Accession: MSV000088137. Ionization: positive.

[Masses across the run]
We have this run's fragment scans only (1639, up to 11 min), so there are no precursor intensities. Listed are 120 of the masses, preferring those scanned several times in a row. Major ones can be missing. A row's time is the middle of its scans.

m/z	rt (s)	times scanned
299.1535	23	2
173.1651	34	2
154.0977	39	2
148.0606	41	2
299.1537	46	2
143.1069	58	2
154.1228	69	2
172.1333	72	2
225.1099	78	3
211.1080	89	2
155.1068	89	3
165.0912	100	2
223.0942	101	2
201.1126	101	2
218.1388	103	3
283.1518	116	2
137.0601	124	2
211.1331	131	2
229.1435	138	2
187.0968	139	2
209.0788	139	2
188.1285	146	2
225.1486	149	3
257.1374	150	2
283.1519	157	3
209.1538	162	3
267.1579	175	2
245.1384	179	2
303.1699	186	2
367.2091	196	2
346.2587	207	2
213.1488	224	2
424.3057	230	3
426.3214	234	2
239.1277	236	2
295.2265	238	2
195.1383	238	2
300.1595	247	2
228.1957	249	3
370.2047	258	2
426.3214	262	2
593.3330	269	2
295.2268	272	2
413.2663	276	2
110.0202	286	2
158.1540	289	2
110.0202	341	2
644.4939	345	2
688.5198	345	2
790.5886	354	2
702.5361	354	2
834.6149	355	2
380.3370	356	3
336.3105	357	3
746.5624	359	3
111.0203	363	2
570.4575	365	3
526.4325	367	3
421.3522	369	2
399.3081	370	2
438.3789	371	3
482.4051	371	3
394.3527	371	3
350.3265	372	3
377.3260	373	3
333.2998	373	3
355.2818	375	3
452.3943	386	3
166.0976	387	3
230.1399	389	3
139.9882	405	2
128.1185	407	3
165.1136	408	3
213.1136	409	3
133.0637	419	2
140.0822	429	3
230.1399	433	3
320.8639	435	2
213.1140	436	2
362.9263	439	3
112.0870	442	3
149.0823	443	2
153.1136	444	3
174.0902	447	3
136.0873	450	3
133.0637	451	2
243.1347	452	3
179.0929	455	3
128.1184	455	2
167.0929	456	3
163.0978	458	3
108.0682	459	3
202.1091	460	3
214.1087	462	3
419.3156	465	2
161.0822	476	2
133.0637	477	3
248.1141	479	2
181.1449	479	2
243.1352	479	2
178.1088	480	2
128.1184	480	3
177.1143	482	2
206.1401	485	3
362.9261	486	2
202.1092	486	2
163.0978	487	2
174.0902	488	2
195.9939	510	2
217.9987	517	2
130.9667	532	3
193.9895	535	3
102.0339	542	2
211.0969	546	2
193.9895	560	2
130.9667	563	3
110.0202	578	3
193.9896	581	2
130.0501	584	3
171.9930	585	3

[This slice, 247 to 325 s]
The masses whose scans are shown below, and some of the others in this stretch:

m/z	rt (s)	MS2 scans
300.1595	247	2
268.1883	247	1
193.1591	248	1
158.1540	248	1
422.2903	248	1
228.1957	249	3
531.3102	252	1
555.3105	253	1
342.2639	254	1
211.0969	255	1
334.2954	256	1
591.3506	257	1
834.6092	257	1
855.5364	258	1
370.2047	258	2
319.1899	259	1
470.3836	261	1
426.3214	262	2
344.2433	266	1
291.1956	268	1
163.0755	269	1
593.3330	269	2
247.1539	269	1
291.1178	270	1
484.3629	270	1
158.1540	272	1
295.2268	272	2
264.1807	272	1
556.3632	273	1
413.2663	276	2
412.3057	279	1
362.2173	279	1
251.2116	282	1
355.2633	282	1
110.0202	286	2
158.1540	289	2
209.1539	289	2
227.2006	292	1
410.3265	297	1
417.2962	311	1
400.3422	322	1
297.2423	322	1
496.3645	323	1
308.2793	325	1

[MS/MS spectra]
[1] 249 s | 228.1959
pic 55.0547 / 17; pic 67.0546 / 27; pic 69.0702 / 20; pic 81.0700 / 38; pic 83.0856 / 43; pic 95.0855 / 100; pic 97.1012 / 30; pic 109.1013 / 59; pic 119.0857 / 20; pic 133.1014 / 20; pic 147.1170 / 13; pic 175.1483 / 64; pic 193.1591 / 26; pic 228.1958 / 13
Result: Ion formula C13H26NO2+; adduct and structure open. Estimated probability 1.00. Class: Fatty Acyls.
Peak assignments: 55.0547 C4H7+; 67.0546 C5H7+; 69.0702 C5H9+; 81.0700 C6H9+; 83.0856 C6H11+; 95.0855 C7H11+; 97.1012 C7H13+; 109.1013 C8H13+; 119.0857 C9H11+; 133.1014 C10H13+; 147.1170 C11H15+; 175.1483 C13H19+; 193.1591 C13H21O+; 228.1958 C13H26NO2+ precursor

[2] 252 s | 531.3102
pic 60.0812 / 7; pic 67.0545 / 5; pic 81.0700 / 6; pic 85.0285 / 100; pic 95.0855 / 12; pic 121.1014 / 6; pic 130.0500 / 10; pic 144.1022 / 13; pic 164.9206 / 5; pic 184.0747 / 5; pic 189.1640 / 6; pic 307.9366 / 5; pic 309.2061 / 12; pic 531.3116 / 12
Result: Best ion formula, uncertain: C26H47N2O7S+. Another ion of the same compound would help confirm this. Estimated probability 0.71.
Peak assignments: 60.0812 C3H10N+; 67.0545 C5H7+; 81.0700 C6H9+; 85.0285 C4H5O2+; 95.0855 C7H11+; 121.1014 C9H13+; 130.0500 C5H8NO3+; 144.1022 C7H14NO2+; 189.1640 C14H21+; 309.2061 C18H29O4+; 531.3116 C26H47N2O7S+ precursor

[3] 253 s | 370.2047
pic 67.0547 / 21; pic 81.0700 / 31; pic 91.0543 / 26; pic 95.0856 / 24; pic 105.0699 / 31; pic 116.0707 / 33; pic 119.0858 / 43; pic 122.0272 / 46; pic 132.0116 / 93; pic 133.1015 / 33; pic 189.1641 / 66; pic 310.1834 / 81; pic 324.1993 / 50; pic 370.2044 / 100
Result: Best ion formula, uncertain: C19H32NO4S+. Estimated probability 0.61.
Peak assignments: 67.0547 C5H7+; 81.0700 C6H9+; 91.0543 C7H7+; 95.0856 C7H11+; 105.0699 C8H9+; 116.0707 C5H10NO2+; 119.0858 C9H11+; 122.0272 C3H8NO2S+; 132.0116 C4H6NO2S+; 133.1015 C10H13+; 189.1641 C14H21+; 310.1834 C17H28NO2S+; 324.1993 C18H30NO2S+; 370.2044 C19H32NO4S+ precursor

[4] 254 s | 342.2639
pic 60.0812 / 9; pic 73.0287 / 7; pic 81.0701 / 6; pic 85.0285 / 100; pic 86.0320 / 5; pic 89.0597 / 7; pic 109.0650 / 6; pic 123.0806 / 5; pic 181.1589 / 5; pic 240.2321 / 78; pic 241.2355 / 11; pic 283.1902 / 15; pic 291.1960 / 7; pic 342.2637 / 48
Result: Fragments are those of a acylcarnitine. Mass fits CAR 12:1, C19H35NO4, as [M+H]+.
Peak assignments: 60.0812 C3H10N+; 73.0287 C3H5O2+; 81.0701 C6H9+; 85.0285 C4H5O2+; 109.0650 C7H9O+; 123.0806 C8H11O+; 181.1589 C12H21O+; 240.2321 C15H30NO+; 283.1902 C16H27O4+; 342.2637 C19H36NO4+ precursor

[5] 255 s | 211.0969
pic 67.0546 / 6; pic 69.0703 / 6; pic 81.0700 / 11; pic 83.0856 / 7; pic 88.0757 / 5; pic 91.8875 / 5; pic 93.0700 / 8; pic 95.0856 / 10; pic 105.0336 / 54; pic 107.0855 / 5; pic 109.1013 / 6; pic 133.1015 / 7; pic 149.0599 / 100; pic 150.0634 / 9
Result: Ion C11H15O4+, likely [M+H]+ of C11H14O4; structure open. Estimated probability 1.00. Class: Benzene and substituted derivatives.
Peak assignments: 67.0546 C5H7+; 69.0703 C5H9+; 81.0700 C6H9+; 83.0856 C6H11+; 93.0700 C7H9+; 95.0856 C7H11+; 105.0336 C7H5O+; 107.0855 C8H11+; 109.1013 C8H13+; 133.1015 C10H13+; 149.0599 C9H9O2+
Structure candidates for C11H14O4 [M+H]+, most likely first: 2-(2-Hydroxyethoxy)ethyl benzoate, O=C(OCCOCCO)c1ccccc1, p=0.45; not listed, p=0.55

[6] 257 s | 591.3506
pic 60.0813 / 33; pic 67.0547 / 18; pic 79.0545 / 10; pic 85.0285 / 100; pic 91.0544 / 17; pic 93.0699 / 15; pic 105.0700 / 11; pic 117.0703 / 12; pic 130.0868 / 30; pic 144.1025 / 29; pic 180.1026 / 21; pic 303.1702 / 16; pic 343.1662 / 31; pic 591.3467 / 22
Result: Low-mass fragments fit 144.1025 C7H14NO2+, 130.0868 C6H12NO2+, 117.0703 C9H9+, 105.0700 C8H9+, 93.0699 C7H9+, 91.0544 C7H7+, 85.0285 C4H5O2+, 79.0545 C6H7+, 67.0547 C5H7+, 60.0813 C3H10N+. Commonly read as 91.0544 (benzyl or tropylium), 85.0285 (the acylcarnitine marker), though other structures fit.

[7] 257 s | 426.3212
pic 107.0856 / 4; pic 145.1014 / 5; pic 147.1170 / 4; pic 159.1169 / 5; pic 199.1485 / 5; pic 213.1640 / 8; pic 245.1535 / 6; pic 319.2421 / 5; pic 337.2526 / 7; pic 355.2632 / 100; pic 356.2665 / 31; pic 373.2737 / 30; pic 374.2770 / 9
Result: cholic acid, C24H40O5, [M+NH4]+, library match (level 2). SMILES C(C)(CCC(=O)O)C1CCC2C3C(O)CC4CC(O)CCC4(C)C3CC(O)C12C Regioisomers cannot be ruled out by MS2. Compound class: Steroids and steroid derivatives.
Peak assignments: 107.0856 C8H11+; 145.1014 C11H13+; 147.1170 C11H15+; 159.1169 C12H15+; 199.1485 C15H19+; 213.1640 C16H21+; 337.2526 C24H33O+; 355.2632 C24H35O2+; 373.2737 C24H37O3+

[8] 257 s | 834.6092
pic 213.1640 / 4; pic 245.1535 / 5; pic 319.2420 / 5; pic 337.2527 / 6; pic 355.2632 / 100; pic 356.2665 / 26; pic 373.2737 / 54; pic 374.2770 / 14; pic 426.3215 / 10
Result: Ion formula C48H84NO10+; adduct and structure open. Estimated probability 0.95.
Peak assignments: 213.1640 C16H21+; 245.1535 C16H21O2+; 319.2420 C24H31+; 337.2527 C24H33O+; 355.2632 C24H35O2+; 373.2737 C24H37O3+; 426.3215 C24H44NO5+

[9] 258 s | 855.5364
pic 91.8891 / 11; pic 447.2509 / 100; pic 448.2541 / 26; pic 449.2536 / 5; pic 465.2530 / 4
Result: Elutes with scan 7, and together they fit one molecule, C24H40O5, as [M+NH4]+ there and [2M+K]+ here. So this ion is probably C48H80KO10+.
Peak assignments: 447.2509 C24H40KO5+

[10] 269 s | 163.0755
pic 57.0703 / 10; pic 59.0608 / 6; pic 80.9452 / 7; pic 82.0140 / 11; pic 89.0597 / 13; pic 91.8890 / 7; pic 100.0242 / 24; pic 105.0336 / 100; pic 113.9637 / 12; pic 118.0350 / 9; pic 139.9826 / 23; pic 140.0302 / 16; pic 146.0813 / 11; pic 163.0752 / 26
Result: Ion formula C10H11O2+; adduct and structure open.

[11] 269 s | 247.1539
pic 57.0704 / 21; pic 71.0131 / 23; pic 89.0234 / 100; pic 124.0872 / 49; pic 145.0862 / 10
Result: [M+H]+ of C12H22O5; best candidate, uncertain: dibutyl (s)-malate, CCCCOC(=O)CC(O)C(=O)OCCCC. Estimated probability 0.67. Class: Hydroxy acids and derivatives.
Peak assignments: 57.0704 C4H9+; 71.0131 C3H3O2+; 89.0234 C3H5O3+; 145.0862 C7H13O3+
Structure candidates for C12H22O5 [M+H]+, most likely first: dibutyl (s)-malate, CCCCOC(=O)CC(O)C(=O)OCCCC, p=0.67; not listed, p=0.33

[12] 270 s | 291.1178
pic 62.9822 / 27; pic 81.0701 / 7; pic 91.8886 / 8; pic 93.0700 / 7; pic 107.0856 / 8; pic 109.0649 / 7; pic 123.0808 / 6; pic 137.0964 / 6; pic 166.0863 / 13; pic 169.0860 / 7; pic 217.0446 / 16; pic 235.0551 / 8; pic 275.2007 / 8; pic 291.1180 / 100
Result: Comes out with scan 11, and together they fit one molecule, C12H22O5, as [M+H]+ there and [M+2Na-H]+ here. Going by this scan only: Losses from the precursor: C4H8 to 235.0551. Low-mass fragments fit 137.0964 C9H13O+, 123.0808 C8H11O+, 109.0649 C7H9O+, 107.0856 C8H11+, 93.0700 C7H9+, 81.0701 C6H9+.

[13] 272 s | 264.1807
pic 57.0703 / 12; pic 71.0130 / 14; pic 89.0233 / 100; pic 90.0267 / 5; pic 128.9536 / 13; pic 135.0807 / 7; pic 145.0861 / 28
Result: Appears at about the same time as scan 11, and together they fit one molecule, C12H22O5, as [M+H]+ there and [M+NH4]+ here. [M+NH4]+ of C12H22O5, probably dibutyl (s)-malate, CCCCOC(=O)CC(O)C(=O)OCCCC. Estimated probability 0.72.
Peak assignments: 57.0703 C4H9+ (*CCCC); 71.0130 C3H3O2+; 89.0233 C3H5O3+; 135.0807 C9H11O+; 145.0861 C7H13O3+
Structure candidates for C12H22O5 [M+NH4]+, most likely first: dibutyl (s)-malate, CCCCOC(=O)CC(O)C(=O)OCCCC, p=0.72; not listed, p=0.28

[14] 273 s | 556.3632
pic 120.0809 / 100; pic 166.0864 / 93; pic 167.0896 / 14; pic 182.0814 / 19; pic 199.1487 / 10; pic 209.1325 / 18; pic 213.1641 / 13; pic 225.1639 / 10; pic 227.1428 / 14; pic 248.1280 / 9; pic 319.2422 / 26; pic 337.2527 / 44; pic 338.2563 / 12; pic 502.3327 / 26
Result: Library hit: Phe-CA; C33H49NO6; [M+H]+; C(C)(CCC(=O)NC(Cc1ccccc1)C(=O)O)C1CCC2C3C(O)CC4CC(O)CCC4(C)C3CC(O)C12C. Could also be Phe-gMCA (CC(CCC(=O)NC(Cc1ccccc1)C(=O)O)C1CCC2C3C(O)C(O)C4CC(O)CCC4(C)C3CCC12C).
Peak assignments: 120.0809 C8H10N+; 166.0864 C9H12NO2+; 199.1487 C15H19+; 209.1325 C16H17+; 213.1641 C16H21+; 225.1639 C17H21+; 227.1428 C16H19O+; 248.1280 C14H18NO3+; 319.2422 C24H31+; 337.2527 C24H33O+; 502.3327 C33H44NO3+

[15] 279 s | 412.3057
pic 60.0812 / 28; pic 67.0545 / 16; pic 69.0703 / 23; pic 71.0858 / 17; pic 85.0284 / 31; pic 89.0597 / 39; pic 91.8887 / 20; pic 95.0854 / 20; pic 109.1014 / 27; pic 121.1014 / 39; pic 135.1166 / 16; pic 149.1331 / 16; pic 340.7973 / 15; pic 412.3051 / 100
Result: CAR 16:2;O, C23H41NO5, [M+H]+; acylcarnitine by its class-specific fragments.
Peak assignments: 60.0812 C3H10N+; 67.0545 C5H7+; 69.0703 C5H9+; 71.0858 C5H11+; 85.0284 C4H5O2+; 95.0854 C7H11+; 109.1014 C8H13+; 121.1014 C9H13+; 135.1166 C10H15+; 149.1331 C11H17+; 412.3051 C23H42NO5+ precursor

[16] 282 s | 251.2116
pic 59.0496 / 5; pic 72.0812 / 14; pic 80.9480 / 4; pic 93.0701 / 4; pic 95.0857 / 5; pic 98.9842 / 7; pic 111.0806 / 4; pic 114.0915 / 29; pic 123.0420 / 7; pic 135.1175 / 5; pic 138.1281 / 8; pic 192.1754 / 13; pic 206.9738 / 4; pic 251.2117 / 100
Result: Best ion formula, uncertain: C15H27N2O+. Estimated probability 0.74.
Peak assignments: 59.0496 C3H7O+; 72.0812 C4H10N+; 93.0701 C7H9+; 95.0857 C7H11+; 111.0806 C7H11O+; 114.0915 C6H12NO+; 135.1175 C10H15+; 138.1281 C9H16N+; 192.1754 C13H22N+; 251.2117 C15H27N2O+ precursor

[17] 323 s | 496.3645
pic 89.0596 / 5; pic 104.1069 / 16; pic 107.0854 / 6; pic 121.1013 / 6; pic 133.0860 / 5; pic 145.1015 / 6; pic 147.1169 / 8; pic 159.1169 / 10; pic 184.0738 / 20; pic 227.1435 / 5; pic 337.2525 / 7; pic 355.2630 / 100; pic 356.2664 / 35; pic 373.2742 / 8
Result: Best ion formula, uncertain: C28H50NO6+. Some main peaks are unassigned, so the spectrum may be mixed.

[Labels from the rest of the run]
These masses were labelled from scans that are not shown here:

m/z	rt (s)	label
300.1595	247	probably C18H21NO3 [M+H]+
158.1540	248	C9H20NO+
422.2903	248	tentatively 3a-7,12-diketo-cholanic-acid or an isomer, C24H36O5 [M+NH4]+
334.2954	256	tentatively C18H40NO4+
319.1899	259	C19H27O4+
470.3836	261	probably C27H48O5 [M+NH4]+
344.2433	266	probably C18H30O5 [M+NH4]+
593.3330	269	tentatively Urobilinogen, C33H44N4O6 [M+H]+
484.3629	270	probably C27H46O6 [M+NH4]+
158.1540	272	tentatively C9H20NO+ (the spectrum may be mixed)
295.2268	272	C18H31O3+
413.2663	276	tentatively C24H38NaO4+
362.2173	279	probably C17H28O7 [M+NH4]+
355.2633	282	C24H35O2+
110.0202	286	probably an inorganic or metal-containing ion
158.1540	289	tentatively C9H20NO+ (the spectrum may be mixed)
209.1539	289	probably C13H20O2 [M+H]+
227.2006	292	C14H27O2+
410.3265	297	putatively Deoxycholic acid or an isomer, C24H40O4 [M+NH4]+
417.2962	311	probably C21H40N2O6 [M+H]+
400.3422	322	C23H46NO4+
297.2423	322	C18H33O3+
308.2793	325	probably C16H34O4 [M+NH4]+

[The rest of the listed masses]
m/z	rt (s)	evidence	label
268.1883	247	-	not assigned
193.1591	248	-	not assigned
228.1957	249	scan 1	C13H26NO2+
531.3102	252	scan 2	tentatively C26H47N2O7S+
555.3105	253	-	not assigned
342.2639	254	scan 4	CAR 12:1, C19H35NO4 [M+H]+
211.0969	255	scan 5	probably C11H14O4 [M+H]+
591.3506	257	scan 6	not assigned
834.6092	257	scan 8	C48H84NO10+
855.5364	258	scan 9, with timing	probably [2M+K]+ of the molecule that gives 426.3214 (putatively cholic acid)
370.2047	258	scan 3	tentatively C19H32NO4S+
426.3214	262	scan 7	putatively cholic acid, C24H40O5 [M+NH4]+
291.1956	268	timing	probably [M+H-2H2O]+ of the molecule that gives 344.2433 (C18H30O5)
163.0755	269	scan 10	probably C10H11O2+
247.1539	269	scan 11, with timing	probably [M+H]+ of the molecule that gives 264.1807 (likely dibutyl (s)-malate), usually a lab contaminant
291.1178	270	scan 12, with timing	probably [M+2Na-H]+ of the molecule that gives 264.1807 (likely dibutyl (s)-malate), usually a lab contaminant
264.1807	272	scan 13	likely dibutyl (s)-malate, C12H22O5 [M+NH4]+, usually a lab contaminant
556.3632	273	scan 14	putatively Phe-CA or an isomer, C33H49NO6 [M+H]+
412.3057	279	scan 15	CAR 16:2;O, C23H41NO5 [M+H]+
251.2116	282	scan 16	tentatively C15H27N2O+
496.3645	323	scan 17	tentatively C28H50NO6+ (the spectrum may be mixed)

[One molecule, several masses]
- At 262 s, 2 masses probably come from one molecule, putatively cholic acid (C24H40O5): 426.3214 [M+NH4]+ and 855.5364 [2M+K]+.
- At 266 s, 2 masses probably come from one molecule, C18H30O5: 344.2433 [M+NH4]+ and 291.1956 [M+H-2H2O]+.
- At 272 s, 3 masses probably come from one molecule, likely dibutyl (s)-malate (C12H22O5), usually a lab contaminant: 264.1807 [M+NH4]+, 247.1539 [M+H]+ and 291.1178 [M+2Na-H]+.